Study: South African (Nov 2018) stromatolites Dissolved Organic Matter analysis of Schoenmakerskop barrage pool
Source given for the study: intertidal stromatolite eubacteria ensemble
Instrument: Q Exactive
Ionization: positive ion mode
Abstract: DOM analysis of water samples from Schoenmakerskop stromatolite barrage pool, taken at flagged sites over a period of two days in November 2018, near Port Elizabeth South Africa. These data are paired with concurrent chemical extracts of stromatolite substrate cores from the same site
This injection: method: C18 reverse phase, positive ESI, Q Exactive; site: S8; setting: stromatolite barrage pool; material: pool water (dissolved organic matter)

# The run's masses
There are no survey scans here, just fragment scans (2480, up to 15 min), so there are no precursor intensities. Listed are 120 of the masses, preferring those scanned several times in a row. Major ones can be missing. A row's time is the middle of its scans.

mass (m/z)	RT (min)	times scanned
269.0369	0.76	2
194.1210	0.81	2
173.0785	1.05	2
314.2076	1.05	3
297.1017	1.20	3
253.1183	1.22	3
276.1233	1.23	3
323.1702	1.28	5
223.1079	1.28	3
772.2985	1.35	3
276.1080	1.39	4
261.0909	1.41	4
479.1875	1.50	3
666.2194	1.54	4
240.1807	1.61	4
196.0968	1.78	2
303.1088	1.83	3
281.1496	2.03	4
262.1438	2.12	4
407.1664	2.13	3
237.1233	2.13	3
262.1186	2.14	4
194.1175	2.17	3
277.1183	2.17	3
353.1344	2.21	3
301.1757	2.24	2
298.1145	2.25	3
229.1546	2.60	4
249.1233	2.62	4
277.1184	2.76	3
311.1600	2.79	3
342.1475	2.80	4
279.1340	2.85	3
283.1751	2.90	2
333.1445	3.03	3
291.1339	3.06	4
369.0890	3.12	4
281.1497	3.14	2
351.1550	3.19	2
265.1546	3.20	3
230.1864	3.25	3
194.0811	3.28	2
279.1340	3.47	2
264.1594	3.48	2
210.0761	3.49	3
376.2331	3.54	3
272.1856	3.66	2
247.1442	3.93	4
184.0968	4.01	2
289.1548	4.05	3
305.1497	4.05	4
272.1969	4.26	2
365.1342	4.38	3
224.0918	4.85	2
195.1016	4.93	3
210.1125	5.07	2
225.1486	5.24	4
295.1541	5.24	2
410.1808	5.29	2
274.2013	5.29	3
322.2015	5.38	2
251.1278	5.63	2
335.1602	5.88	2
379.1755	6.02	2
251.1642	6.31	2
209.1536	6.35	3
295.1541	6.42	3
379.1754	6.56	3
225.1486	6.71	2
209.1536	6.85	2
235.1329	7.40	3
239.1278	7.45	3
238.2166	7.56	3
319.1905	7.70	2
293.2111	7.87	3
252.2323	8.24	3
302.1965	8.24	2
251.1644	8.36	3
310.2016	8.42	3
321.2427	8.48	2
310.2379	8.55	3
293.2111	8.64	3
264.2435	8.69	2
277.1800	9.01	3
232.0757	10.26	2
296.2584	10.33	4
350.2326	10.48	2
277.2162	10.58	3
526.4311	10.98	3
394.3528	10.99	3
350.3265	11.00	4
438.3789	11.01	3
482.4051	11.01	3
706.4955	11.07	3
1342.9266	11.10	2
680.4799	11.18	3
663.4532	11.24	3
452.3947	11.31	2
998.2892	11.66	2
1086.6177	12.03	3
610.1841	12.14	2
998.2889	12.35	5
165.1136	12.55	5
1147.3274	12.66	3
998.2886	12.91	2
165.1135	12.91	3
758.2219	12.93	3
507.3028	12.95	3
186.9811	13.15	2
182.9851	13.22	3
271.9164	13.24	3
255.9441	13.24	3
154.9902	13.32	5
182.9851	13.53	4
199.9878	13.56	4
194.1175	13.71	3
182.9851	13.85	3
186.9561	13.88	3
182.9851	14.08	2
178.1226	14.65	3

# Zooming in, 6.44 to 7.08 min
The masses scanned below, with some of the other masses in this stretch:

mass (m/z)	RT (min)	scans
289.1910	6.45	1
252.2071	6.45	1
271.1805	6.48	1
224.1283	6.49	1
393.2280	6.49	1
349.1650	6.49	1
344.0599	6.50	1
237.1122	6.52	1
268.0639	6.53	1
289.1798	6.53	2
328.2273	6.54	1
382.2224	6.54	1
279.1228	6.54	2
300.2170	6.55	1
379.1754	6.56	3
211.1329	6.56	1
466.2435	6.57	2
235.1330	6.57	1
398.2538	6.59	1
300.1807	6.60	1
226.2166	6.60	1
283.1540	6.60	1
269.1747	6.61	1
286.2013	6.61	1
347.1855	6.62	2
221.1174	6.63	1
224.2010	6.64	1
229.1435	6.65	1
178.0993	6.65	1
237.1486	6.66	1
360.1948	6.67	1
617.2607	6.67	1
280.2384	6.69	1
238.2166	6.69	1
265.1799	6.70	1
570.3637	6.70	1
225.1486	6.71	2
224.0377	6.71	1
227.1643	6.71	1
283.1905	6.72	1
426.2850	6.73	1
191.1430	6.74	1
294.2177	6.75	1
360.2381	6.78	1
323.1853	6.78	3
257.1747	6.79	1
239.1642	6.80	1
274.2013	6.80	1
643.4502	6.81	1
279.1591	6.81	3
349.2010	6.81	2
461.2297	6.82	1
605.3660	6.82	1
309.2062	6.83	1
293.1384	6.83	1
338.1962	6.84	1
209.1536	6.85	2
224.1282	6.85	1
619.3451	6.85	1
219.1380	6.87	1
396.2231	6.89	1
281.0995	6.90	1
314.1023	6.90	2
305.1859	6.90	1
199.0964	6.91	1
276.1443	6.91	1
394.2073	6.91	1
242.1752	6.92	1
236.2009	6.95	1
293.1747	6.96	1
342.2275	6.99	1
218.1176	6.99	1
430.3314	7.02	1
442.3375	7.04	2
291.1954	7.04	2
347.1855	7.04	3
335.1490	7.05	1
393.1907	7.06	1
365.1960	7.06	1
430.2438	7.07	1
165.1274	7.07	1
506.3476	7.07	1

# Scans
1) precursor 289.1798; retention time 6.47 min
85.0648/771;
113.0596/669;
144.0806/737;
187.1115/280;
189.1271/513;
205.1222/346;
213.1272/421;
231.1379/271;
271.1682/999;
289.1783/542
Composition C18H25O3+; not identified further. Confidence 0.99.
Fragment ions: 289.1783: precursor | 271.1682: C18H23O2+ loss of H2O | 231.1379: C15H19O2+ loss of C3H6O | 213.1272: C15H17O+ loss of C3H8O2 | 205.1222: C13H17O2+ loss of C5H8O | 189.1271: C13H17O+ | 187.1115: C13H15O+ | 113.0596: C6H9O2+ | 85.0648: C5H9O+

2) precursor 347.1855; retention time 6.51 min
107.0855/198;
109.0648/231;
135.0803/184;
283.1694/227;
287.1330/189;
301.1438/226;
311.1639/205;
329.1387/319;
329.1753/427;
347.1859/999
Composition C20H27O5+; not identified further. Confidence 1.00.
Fragment ions: 347.1859: precursor | 329.1753: C20H25O4+ loss of H2O | 311.1639: C20H23O3+ loss of 2 H2O | 301.1438: C18H21O4+ loss of C2H6O | 283.1694: C19H23O2+ loss of CH2O2 + H2O | 135.0803: C9H11O+ | 109.0648: C7H9O+ | 107.0855: C8H11+

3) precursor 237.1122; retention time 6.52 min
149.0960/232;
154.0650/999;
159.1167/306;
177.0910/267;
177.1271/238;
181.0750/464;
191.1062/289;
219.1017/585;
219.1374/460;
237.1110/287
Composition C13H17O4+; not identified further. Confidence 0.99.
Fragment ions: 237.1110: precursor | 219.1017: C13H15O3+ loss of H2O | 191.1062: C12H15O2+ loss of CH2O2 | 177.0910: C11H13O2+ loss of C2H4O2 | 159.1167: C12H15+ loss of CH2O4 | 149.0960: C10H13O+ loss of C3H4O3

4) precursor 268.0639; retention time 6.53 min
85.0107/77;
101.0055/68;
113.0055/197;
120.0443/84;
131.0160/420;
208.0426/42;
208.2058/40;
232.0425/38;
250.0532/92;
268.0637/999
Ion C12H14NO4S+, likely [M+H]+ of C12H13NO4S; structure open. Confidence 0.86.
Fragment ions: 268.0637: precursor | 250.0532: C12H12NO3S+ loss of H2O | 232.0425: C12H10NO2S+ loss of 2 H2O | 208.0426: C10H10NO2S+ loss of C2H4O2 | 131.0160: C5H7O2S+ | 120.0443: C7H6NO+ | 113.0055: C5H5OS+ | 101.0055: C4H5OS+ | 85.0107: C4H5S+

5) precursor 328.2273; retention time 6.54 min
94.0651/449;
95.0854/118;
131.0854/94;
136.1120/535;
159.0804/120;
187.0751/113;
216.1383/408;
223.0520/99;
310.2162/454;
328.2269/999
Ion C21H30NO2+, likely [M+H]+ of C21H29NO2; structure open. Confidence 0.82.
Fragment ions: 328.2269: precursor | 310.2162: C21H28NO+ loss of H2O | 216.1383: C14H18NO+ | 187.0751: C12H11O2+ | 159.0804: C11H11O+ | 136.1120: C9H14N+ | 131.0854: C10H11+ | 95.0854: C7H11+ | 94.0651: C6H8N+

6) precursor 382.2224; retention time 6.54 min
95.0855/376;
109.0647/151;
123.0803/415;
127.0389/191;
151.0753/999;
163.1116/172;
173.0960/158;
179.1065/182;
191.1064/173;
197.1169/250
Composition C20H32NO6+; not identified further. Confidence 1.00.
Fragment ions: 197.1169: C11H17O3+ | 191.1064: C12H15O2+ | 179.1065: C11H15O2+ | 173.0960: C12H13O+ | 163.1116: C11H15O+ | 151.0753: C9H11O2+ | 127.0389: C6H7O3+ | 123.0803: C8H11O+ | 109.0647: C7H9O+ | 95.0855: C7H11+

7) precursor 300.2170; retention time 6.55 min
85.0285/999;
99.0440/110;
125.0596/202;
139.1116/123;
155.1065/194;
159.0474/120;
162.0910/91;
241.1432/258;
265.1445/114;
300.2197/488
Lipid: CAR 9:1 (C16H29NO4, [M+H]+). The chain is known only by its carbons and double bonds.
Fragment ions: 300.2197: precursor | 241.1432: C13H21O4+ loss of C3H9N | 162.0910: C10H12NO+ | 155.1065: C9H15O2+ | 139.1116: C9H15O+ | 125.0596: C7H9O2+ | 99.0440: C5H7O2+ | 85.0285: C4H5O2+

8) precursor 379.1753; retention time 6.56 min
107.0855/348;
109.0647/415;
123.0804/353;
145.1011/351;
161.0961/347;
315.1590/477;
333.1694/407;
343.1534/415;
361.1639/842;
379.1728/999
Ion C20H27O7+, likely [M+H]+ of C20H26O7; structure open. Confidence 0.93.
Fragment ions: 379.1728: precursor | 361.1639: C20H25O6+ loss of H2O | 343.1534: C20H23O5+ loss of 2 H2O | 333.1694: C19H25O5+ loss of CH2O2 | 315.1590: C19H23O4+ loss of CH2O2 + H2O | 161.0961: C11H13O+ | 145.1011: C11H13+ | 123.0804: C8H11O+ | 109.0647: C7H9O+ | 107.0855: C8H11+

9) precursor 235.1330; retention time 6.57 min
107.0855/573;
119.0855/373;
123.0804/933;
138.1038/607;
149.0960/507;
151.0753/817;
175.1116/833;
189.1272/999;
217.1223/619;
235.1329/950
Composition C14H19O3+; not identified further. Confidence 1.00.
Fragment ions: 235.1329: precursor | 217.1223: C14H17O2+ loss of H2O | 189.1272: C13H17O+ loss of CH2O2 | 175.1116: C12H15O+ loss of C2H4O2 | 151.0753: C9H11O2+ loss of C5H8O | 149.0960: C10H13O+ loss of C4H6O2 | 123.0804: C8H11O+ | 119.0855: C9H11+ | 107.0855: C8H11+

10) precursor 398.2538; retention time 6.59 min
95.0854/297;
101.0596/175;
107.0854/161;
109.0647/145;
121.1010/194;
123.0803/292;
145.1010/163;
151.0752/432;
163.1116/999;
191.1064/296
Ion C21H36NO6+, likely [M+NH4]+ of C21H32O6; structure open. Confidence 0.92.
Fragment ions: 191.1064: C12H15O2+ | 163.1116: C11H15O+ | 151.0752: C9H11O2+ | 145.1010: C11H13+ | 123.0803: C8H11O+ | 109.0647: C7H9O+ | 107.0854: C8H11+ | 101.0596: C5H9O2+ | 95.0854: C7H11+

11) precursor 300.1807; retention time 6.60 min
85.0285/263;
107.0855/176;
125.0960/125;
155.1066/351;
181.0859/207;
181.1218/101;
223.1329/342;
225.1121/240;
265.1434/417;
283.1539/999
Ion C15H26NO5+, likely [M+NH4]+ of C15H22O5; structure open. Confidence 0.97.
Fragment ions: 283.1539: C15H23O5+ loss of NH3 | 265.1434: C15H21O4+ loss of H2O + NH3 | 225.1121: C12H17O4+ loss of C3H9NO | 223.1329: C13H19O3+ loss of C2H7NO2 | 181.1218: C11H17O2+ | 181.0859: C10H13O3+ | 155.1066: C9H15O2+ | 125.0960: C8H13O+ | 107.0855: C8H11+ | 85.0285: C4H5O2+

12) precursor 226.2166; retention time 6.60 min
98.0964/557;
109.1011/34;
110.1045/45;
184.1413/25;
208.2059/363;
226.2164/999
Ion C14H28NO+, likely [M+H]+ of C14H27NO; structure open. Confidence 0.95.
Structure candidates for C14H27NO [M+H]+, most likely first: 1-(azepan-2-yl)octan-1-one, CCCCCCCC(=O)C1CCCCCN1 0.21 | Koreenceine C, CCCCCCCC(O)CC1=NCCCC1 0.20 | 2-(6-methylpiperidin-2-yl)cyclooctan-1-ol, CC1CCCC(C2CCCCCCC2O)N1 0.04 | other 0.55
Fragment ions: 226.2164: precursor | 208.2059: C14H26N+ loss of H2O | 109.1011: C8H13+ | 98.0964: C6H12N+

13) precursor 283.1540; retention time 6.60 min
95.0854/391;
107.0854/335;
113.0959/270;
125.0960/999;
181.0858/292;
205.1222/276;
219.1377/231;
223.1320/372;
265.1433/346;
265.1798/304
Elutes with scan 11, and the two masses fit one molecule, C15H22O5, as [M+NH4]+ there and [M+H]+ here. That would make the ion C15H23O5+.
Fragment ions: 265.1433: C15H21O4+ loss of H2O | 223.1320: C13H19O3+ loss of C2H4O2 | 219.1377: C14H19O2+ loss of CH2O2 + H2O | 205.1222: C13H17O2+ loss of C2H6O3 | 181.0858: C10H13O3+ | 125.0960: C8H13O+ | 113.0959: C7H13O+ | 107.0854: C8H11+ | 95.0854: C7H11+

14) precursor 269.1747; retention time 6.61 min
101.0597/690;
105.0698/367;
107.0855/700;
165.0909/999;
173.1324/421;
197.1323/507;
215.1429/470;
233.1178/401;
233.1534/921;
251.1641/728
Composition C15H25O4+; not identified further. Confidence 0.98.
Fragment ions: 251.1641: C15H23O3+ loss of H2O | 233.1534: C15H21O2+ loss of 2 H2O | 215.1429: C15H19O+ loss of 3 H2O | 197.1323: C15H17+ | 173.1324: C13H17+ | 165.0909: C10H13O2+ | 107.0855: C8H11+ | 105.0698: C8H9+ | 101.0597: C5H9O2+

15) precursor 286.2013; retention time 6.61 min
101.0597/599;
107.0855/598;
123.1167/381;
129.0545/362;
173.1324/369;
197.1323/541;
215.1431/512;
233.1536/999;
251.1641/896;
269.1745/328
Composition C15H28NO4+; not identified further. Confidence 1.00.
Fragment ions: 269.1745: C15H25O4+ loss of NH3 | 251.1641: C15H23O3+ loss of H2O + NH3 | 233.1536: C15H21O2+ loss of 2 H2O + NH3 | 215.1431: C15H19O+ | 197.1323: C15H17+ | 173.1324: C13H17+ | 129.0545: C6H9O3+ | 123.1167: C9H15+ | 107.0855: C8H11+ | 101.0597: C5H9O2+

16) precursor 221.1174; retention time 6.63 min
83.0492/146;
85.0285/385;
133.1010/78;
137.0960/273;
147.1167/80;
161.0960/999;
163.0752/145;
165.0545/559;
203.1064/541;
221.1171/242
Composition C13H17O3+; not identified further. Confidence 1.00.
Fragment ions: 221.1171: precursor | 203.1064: C13H15O2+ loss of H2O | 165.0545: C9H9O3+ loss of C4H8 | 163.0752: C10H11O2+ loss of C3H6O | 161.0960: C11H13O+ loss of C2H4O2 | 147.1167: C11H15+ loss of C2H2O3 | 137.0960: C9H13O+ loss of C4H4O2 | 85.0285: C4H5O2+ | 83.0492: C5H7O+

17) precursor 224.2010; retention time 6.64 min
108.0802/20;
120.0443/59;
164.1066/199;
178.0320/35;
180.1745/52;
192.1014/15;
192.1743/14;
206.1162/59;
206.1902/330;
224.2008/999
Composition C14H26NO+; not identified further. Confidence 1.00.
Fragment ions: 224.2008: precursor | 206.1902: C14H24N+ loss of H2O | 192.1743: C13H22N+ loss of CH4O | 180.1745: C12H22N+ loss of C2H4O | 108.0802: C7H10N+

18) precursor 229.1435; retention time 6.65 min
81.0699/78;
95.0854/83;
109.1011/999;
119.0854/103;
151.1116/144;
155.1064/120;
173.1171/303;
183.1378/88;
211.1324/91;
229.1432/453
Ion C12H21O4+, likely [M+H]+ of C12H20O4; structure open. Confidence 0.81.
Fragment ions: 229.1432: precursor | 211.1324: C12H19O3+ loss of H2O | 183.1378: C11H19O2+ loss of CH2O2 | 173.1171: C9H17O3+ loss of C3H4O | 155.1064: C9H15O2+ loss of C3H6O2 | 151.1116: C10H15O+ loss of C2H6O3 | 119.0854: C9H11+ | 109.1011: C8H13+ | 95.0854: C7H11+ | 81.0699: C6H9+

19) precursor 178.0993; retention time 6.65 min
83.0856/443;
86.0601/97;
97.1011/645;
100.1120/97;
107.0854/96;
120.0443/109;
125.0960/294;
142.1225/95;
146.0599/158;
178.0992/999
Tentatively 8-chlorooctanamide, NC(=O)CCCCCCCCl (C8H16ClNO, [M+H]+). Confidence 0.64. Likely class: Fatty Acyls.
Structure candidates for C8H16ClNO [M+H]+, most likely first: 8-chlorooctanamide, NC(=O)CCCCCCCCl 0.64 | other 0.36
Fragment ions: 178.0992: precursor | 142.1225: C8H16NO+ loss of HCl | 100.1120: C6H14N+ loss of C2H3ClO | 97.1011: C7H13+ loss of CH4ClNO | 86.0601: C4H8NO+ loss of C4H9Cl | 83.0856: C6H11+ loss of C2H6ClNO

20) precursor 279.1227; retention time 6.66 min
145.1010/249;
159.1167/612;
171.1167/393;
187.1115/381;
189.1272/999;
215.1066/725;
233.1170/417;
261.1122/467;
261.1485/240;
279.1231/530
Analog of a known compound (CC1C(=O)OC2C1CCC1(C)C(=O)C(=O)C(O)C(C)C21); mass difference -2.0157, -H2. Formula C15H18O5, [M+H]+. The scaffold is a hypothesis.
Fragment ions: 279.1231: precursor | 261.1122: C15H17O4+ loss of H2O | 233.1170: C14H17O3+ loss of CH2O2 | 215.1066: C14H15O2+ loss of CH2O2 + H2O | 189.1272: C13H17O+ loss of C2H2O4 | 187.1115: C13H15O+ loss of C2H4O4 | 171.1167: C13H15+ | 159.1167: C12H15+ | 145.1010: C11H13+

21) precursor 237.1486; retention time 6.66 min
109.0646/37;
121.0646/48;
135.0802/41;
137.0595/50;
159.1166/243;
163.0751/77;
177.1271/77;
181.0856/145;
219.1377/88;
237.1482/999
Ion C14H21O3+, likely [M+H]+ of C14H20O3; structure open. Confidence 0.90.
Fragment ions: 237.1482: precursor | 219.1377: C14H19O2+ loss of H2O | 181.0856: C10H13O3+ loss of C4H8 | 177.1271: C12H17O+ loss of C2H4O2 | 163.0751: C10H11O2+ loss of C4H10O | 159.1166: C12H15+ loss of C2H6O3 | 137.0595: C8H9O2+ | 135.0802: C9H11O+ | 121.0646: C8H9O+ | 109.0646: C7H9O+

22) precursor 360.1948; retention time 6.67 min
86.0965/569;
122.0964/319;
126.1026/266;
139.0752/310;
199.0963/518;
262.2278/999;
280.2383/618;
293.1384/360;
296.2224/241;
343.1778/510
Ion formula probably C16H30N3O4S+. This spectrum alone may not be enough to confirm it. Confidence 0.57.
Structure candidates for C16H29N3O4S [M+H]+, most likely first: Met-Pro-Ile, CCC(C)C(NC(=O)C1CCCN1C(=O)C(N)CCSC)C(=O)O 0.08 | Met-Pro-Leu, CSCCC(N)C(=O)N1CCCC1C(=O)NC(CC(C)C)C(=O)O 0.08 | other 0.84
Fragment ions: 280.2383: C16H30N3O+ loss of SO3 | 262.2278: C16H28N3+ loss of H2O4S | 199.0963: C10H15O4+ | 139.0752: C8H11O2+ | 126.1026: C6H12N3+ | 122.0964: C8H12N+ | 86.0965: C5H12N+

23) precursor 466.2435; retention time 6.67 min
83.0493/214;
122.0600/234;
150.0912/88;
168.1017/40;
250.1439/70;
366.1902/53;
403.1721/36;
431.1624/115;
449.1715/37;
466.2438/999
Ion formula probably C24H36NO8+. Confidence 0.80.
Fragment ions: 466.2438: precursor | 366.1902: C19H28NO6+ | 250.1439: C14H20NO3+ | 168.1017: C9H14NO2+ | 150.0912: C9H12NO+ | 122.0600: C7H8NO+ | 83.0493: C5H7O+

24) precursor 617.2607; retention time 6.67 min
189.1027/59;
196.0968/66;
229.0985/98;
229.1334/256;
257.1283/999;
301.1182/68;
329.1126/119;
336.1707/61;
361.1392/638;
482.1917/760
Ion C33H37N4O8+, likely [M+H]+ of C33H36N4O8; structure open. Confidence 0.82. Likely class: Tetrapyrroles and derivatives.
Fragment ions: 482.1917: C25H28N3O7+ | 361.1392: C18H21N2O6+ | 336.1707: C20H22N3O2+ | 329.1126: C17H17N2O5+ | 301.1182: C16H17N2O4+ | 257.1283: C15H17N2O2+ | 229.1334: C14H17N2O+ | 196.0968: C10H14NO3+ | 189.1027: C11H13N2O+

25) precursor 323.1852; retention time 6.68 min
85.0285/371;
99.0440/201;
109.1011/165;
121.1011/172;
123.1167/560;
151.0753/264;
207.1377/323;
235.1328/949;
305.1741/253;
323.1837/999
Composition C18H27O5+; not identified further. Confidence 0.97.
Fragment ions: 323.1837: precursor | 305.1741: C18H25O4+ loss of H2O | 235.1328: C14H19O3+ loss of C4H8O2 | 207.1377: C13H19O2+ | 151.0753: C9H11O2+ | 123.1167: C9H15+ | 109.1011: C8H13+ | 99.0440: C5H7O2+ | 85.0285: C4H5O2+

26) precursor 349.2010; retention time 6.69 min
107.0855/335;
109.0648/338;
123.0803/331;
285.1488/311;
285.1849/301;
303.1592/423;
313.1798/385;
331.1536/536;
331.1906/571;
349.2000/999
Ion C20H29O5+, likely [M+H]+ of C20H28O5; structure open. Confidence 0.84.
Fragment ions: 349.2000: precursor | 331.1906: C20H27O4+ loss of H2O | 313.1798: C20H25O3+ loss of 2 H2O | 303.1592: C18H23O4+ loss of C2H6O | 285.1849: C19H25O2+ loss of CH2O2 + H2O | 285.1488: C18H21O3+ | 123.0803: C8H11O+ | 109.0648: C7H9O+ | 107.0855: C8H11+

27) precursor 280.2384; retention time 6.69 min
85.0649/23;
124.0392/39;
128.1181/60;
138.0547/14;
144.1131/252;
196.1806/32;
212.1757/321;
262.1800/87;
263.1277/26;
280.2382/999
Precursor loses C5H8 to 212.1757. Ranked ion formulas (unconfirmed): C16H30N3O+, score 0.64. If right, neutral C16H29N3O, [M+H]+. Under C16H30N3O+: fragments: 212.1757 C11H22N3O+, 196.1806 C11H22N3+, 144.1131 C6H14N3O+, 128.1181 C6H14N3+, 85.0649 C5H9O+. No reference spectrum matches.

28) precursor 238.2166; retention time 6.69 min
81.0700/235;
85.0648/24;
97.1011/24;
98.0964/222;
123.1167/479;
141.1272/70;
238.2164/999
Composition C15H28NO+; not identified further. Confidence 0.99.
Fragment ions: 238.2164: precursor | 141.1272: C9H17O+ loss of C6H11N | 123.1167: C9H15+ | 98.0964: C6H12N+ | 97.1011: C7H13+ | 85.0648: C5H9O+ | 81.0700: C6H9+

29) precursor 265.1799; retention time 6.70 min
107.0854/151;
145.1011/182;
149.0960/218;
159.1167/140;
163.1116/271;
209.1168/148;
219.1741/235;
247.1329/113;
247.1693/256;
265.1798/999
Composition C16H25O3+; not identified further. Confidence 1.00.
Fragment ions: 265.1798: precursor | 247.1693: C16H23O2+ loss of H2O | 219.1741: C15H23O+ loss of CH2O2 | 209.1168: C12H17O3+ loss of C4H8 | 163.1116: C11H15O+ | 159.1167: C12H15+ | 149.0960: C10H13O+ | 145.1011: C11H13+ | 107.0854: C8H11+

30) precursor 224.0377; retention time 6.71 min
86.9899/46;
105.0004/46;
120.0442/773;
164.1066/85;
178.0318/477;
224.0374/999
C10H9NO3S, seen as [M+H]+; assigned to Dihydroaeruginoic acid, O=C(O)C1CSC(c2ccccc2O)=N1. Confidence 0.91. Likely class: Carboxylic acids and derivatives.
Structure candidates for C10H9NO3S [M+H]+, most likely first: Dihydroaeruginoic acid, O=C(O)C1CSC(c2ccccc2O)=N1 0.91 | other 0.09
Fragment ions: 224.0374: precursor | 178.0318: C9H8NOS+ loss of CH2O2 | 120.0442: C7H6NO+ | 105.0004: C3H5O2S+ | 86.9899: C3H3OS+

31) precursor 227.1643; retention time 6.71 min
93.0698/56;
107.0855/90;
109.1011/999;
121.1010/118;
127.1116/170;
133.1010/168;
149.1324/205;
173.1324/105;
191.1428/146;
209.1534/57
Ion C13H23O3+, likely [M+H]+ of C13H22O3; structure open. Confidence 0.92.
Fragment ions: 209.1534: C13H21O2+ loss of H2O | 191.1428: C13H19O+ loss of 2 H2O | 173.1324: C13H17+ loss of 3 H2O | 149.1324: C11H17+ loss of C2H6O3 | 127.1116: C8H15O+ | 109.1011: C8H13+ | 107.0855: C8H11+ | 93.0698: C7H9+

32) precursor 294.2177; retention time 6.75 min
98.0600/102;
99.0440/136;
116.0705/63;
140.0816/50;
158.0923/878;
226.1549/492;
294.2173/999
Precursor loses C5H8 to 226.1549. Ranked ion formulas (unconfirmed): C16H28N3O2+, score 0.56. Under C16H28N3O2+: assigned product ions: 226.1549 C11H20N3O2+, 158.0923 C6H12N3O2+, 140.0816 C6H10N3O+, 116.0705 C5H10NO2+, 99.0440 C5H7O2+, 98.0600 C5H8NO+. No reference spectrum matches.

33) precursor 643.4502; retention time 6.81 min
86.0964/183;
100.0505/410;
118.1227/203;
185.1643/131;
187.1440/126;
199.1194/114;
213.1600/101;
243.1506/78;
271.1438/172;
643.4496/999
Low-mass fragments fit 118.1227 C6H16NO+, 100.0505 C3H6N3O+, 86.0964 C5H12N+. Commonly read as 86.0964 (leucine or isoleucine immonium), though other structures fit. No confident formula. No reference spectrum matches.

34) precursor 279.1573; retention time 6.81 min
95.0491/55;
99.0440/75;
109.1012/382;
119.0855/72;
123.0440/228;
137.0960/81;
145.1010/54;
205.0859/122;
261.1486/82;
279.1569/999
Ion formula probably C14H24NaO4+. Another ion of the same compound would help confirm this. Confidence 0.86.
Fragment ions: 279.1569: precursor | 145.1010: C11H13+ | 137.0960: C9H13O+ | 123.0440: C7H7O2+ | 119.0855: C9H11+ | 109.1012: C8H13+ | 99.0440: C5H7O2+ | 95.0491: C6H7O+

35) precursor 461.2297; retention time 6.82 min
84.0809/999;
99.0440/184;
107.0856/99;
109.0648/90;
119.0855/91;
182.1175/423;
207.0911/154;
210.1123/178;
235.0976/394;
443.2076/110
Tentatively O=CCCCC(=O)NC1(C(=O)NCc2ccc(-c3ccccc3-c3nn[nH]n3)cc2)CCCC1 or a related isomer (C25H28N6O3, [M+H]+). Confidence 0.51.
Fragment ions: 235.0976: C14H11N4+ | 210.1123: C11H16NO3+ | 207.0911: C14H11N2+ | 182.1175: C10H16NO2+ | 119.0855: C9H11+ | 109.0648: C7H9O+ | 107.0856: C8H11+ | 99.0440: C5H7O2+ | 84.0809: C5H10N+

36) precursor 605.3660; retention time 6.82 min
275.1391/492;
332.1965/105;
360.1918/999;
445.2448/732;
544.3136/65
Ion formula probably C30H49N6O7+. Confidence 0.58.
Fragment ions: 544.3136: C28H42N5O6+ loss of C2H7NO | 445.2448: C23H33N4O5+ | 360.1918: C19H26N3O4+ | 332.1965: C18H26N3O3+ | 275.1391: C15H19N2O3+

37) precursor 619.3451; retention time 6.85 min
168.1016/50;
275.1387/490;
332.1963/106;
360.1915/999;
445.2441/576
Ion formula probably C30H47N6O8+. Confidence 0.61.
Fragment ions: 445.2441: C23H33N4O5+ | 360.1915: C19H26N3O4+ | 332.1963: C18H26N3O3+ | 275.1387: C15H19N2O3+ | 168.1016: C9H14NO2+

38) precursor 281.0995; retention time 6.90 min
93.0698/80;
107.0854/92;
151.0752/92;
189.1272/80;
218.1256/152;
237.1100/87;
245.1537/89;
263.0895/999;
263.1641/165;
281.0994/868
Ion C12H18NaO6+, likely [M+Na]+ of C12H18O6; structure open. Confidence 0.90.
Fragment ions: 281.0994: precursor | 263.0895: C12H16NaO5+ loss of H2O | 237.1100: C11H18NaO4+ loss of CO2 | 151.0752: C9H11O2+ | 107.0854: C8H11+ | 93.0698: C7H9+

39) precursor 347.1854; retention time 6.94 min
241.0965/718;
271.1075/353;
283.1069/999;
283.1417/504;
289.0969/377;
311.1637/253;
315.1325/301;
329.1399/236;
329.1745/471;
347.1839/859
Composition C20H27O5+; not identified further. Confidence 0.99.
Fragment ions: 347.1839: precursor | 329.1745: C20H25O4+ loss of H2O | 311.1637: C20H23O3+ loss of 2 H2O

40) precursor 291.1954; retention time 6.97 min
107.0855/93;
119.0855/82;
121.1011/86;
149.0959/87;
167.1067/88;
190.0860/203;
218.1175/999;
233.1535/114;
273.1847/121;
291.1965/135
Composition C18H27O3+; not identified further. Some main peaks are unassigned, so the spectrum may be mixed.

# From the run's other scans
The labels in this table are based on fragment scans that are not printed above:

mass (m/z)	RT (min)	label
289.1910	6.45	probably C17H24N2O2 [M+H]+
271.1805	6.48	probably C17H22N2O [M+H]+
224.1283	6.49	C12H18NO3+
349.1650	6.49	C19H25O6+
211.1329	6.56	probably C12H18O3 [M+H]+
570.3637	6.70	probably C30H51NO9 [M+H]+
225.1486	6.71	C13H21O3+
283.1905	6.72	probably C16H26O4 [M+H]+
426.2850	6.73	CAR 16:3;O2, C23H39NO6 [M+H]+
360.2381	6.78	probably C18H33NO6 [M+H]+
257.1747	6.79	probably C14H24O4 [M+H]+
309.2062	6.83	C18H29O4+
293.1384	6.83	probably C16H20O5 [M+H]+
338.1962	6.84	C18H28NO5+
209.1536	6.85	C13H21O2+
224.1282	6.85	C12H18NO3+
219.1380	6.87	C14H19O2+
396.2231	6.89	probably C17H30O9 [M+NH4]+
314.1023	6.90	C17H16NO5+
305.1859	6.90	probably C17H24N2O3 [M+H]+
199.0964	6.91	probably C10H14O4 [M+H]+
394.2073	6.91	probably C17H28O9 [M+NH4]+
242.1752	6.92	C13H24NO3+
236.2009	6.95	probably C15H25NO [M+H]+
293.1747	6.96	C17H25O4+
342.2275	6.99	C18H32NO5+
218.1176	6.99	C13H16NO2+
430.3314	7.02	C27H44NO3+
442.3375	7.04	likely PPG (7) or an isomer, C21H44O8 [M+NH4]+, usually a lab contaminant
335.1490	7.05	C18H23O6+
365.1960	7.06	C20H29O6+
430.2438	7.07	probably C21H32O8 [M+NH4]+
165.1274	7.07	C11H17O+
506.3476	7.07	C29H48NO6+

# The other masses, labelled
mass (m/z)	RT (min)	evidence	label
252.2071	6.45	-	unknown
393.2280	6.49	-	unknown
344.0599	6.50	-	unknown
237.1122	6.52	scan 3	C13H17O4+
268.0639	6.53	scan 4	probably C12H13NO4S [M+H]+
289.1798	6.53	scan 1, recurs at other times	C18H25O3+ (perhaps background, or a peak's tail)
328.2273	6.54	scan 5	probably C21H29NO2 [M+H]+
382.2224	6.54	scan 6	C20H32NO6+
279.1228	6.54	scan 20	probably C15H18O5 [M+H]+
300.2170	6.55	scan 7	CAR 9:1, C16H29NO4 [M+H]+
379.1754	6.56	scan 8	probably C20H26O7 [M+H]+
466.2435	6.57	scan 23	tentatively C24H36NO8+
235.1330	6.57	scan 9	C14H19O3+
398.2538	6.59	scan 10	probably C21H32O6 [M+NH4]+
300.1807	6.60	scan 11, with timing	probably [M+NH4]+ of the molecule that gives 283.1540 (C15H22O5)
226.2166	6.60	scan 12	probably C14H27NO [M+H]+
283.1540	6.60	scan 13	probably C15H22O5 [M+H]+
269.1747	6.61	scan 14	C15H25O4+
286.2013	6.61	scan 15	C15H28NO4+
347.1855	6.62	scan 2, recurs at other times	C20H27O5+ (perhaps background, or a peak's tail)
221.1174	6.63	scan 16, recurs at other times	C13H17O3+ (perhaps background, or a peak's tail)
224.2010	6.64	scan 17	C14H26NO+
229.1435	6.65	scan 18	probably C12H20O4 [M+H]+
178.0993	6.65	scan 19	tentatively 8-chlorooctanamide, C8H16ClNO [M+H]+
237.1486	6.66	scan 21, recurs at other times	probably C14H20O3 [M+H]+ (perhaps background, or a peak's tail)
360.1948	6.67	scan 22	tentatively C16H30N3O4S+
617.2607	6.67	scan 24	probably C33H36N4O8 [M+H]+
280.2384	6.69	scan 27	unknown
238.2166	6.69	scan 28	C15H28NO+
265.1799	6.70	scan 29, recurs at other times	C16H25O3+ (perhaps background, or a peak's tail)
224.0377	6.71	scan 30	Dihydroaeruginoic acid, C10H9NO3S [M+H]+
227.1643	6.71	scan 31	probably C13H22O3 [M+H]+
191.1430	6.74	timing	probably [M+H-2H2O]+ of the molecule that gives 227.1643 (C13H22O3)
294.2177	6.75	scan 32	unknown
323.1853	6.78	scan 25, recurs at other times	C18H27O5+ (perhaps background, or a peak's tail)
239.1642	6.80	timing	probably [M+H-H2O]+ of the molecule that gives 257.1747 (C14H24O4)
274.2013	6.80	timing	probably [M+NH4]+ of the molecule that gives 257.1747 (C14H24O4)
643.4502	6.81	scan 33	unknown
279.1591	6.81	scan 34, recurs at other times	tentatively C14H24NaO4+ (perhaps background, or a peak's tail)
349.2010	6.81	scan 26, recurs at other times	probably C20H28O5 [M+H]+ (perhaps background, or a peak's tail)
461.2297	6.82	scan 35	tentatively O=CCCCC(=O)NC1(C(=O)NCc2ccc(-c3ccccc3-c3nn[nH]n3)cc2)CCCC1 or an isomer, C25H28N6O3 [M+H]+
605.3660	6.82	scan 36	tentatively C30H49N6O7+
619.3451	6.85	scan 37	tentatively C30H47N6O8+
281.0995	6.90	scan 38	probably C12H18O6 [M+Na]+
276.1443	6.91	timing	probably [M+NH4]+ of the molecule that gives 281.0995 (C12H18O6)
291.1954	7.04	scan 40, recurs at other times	probably C18H27O3+ (the spectrum may be mixed) (perhaps background, or a peak's tail)
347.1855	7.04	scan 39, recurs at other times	C20H27O5+ (perhaps background, or a peak's tail)
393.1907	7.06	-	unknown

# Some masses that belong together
- At 6.60 min, 2 masses probably come from one molecule, C15H22O5: 283.1540 [M+H]+ and 300.1807 [M+NH4]+.
- At 6.71 min, 2 masses probably come from one molecule, C13H22O3: 227.1643 [M+H]+ and 191.1430 [M+H-2H2O]+.
- At 6.79 min, 3 masses probably come from one molecule, C14H24O4: 257.1747 [M+H]+, 274.2013 [M+NH4]+ and 239.1642 [M+H-H2O]+.
- At 6.90 min, 2 masses probably come from one molecule, C12H18O6: 281.0995 [M+Na]+ and 276.1443 [M+NH4]+.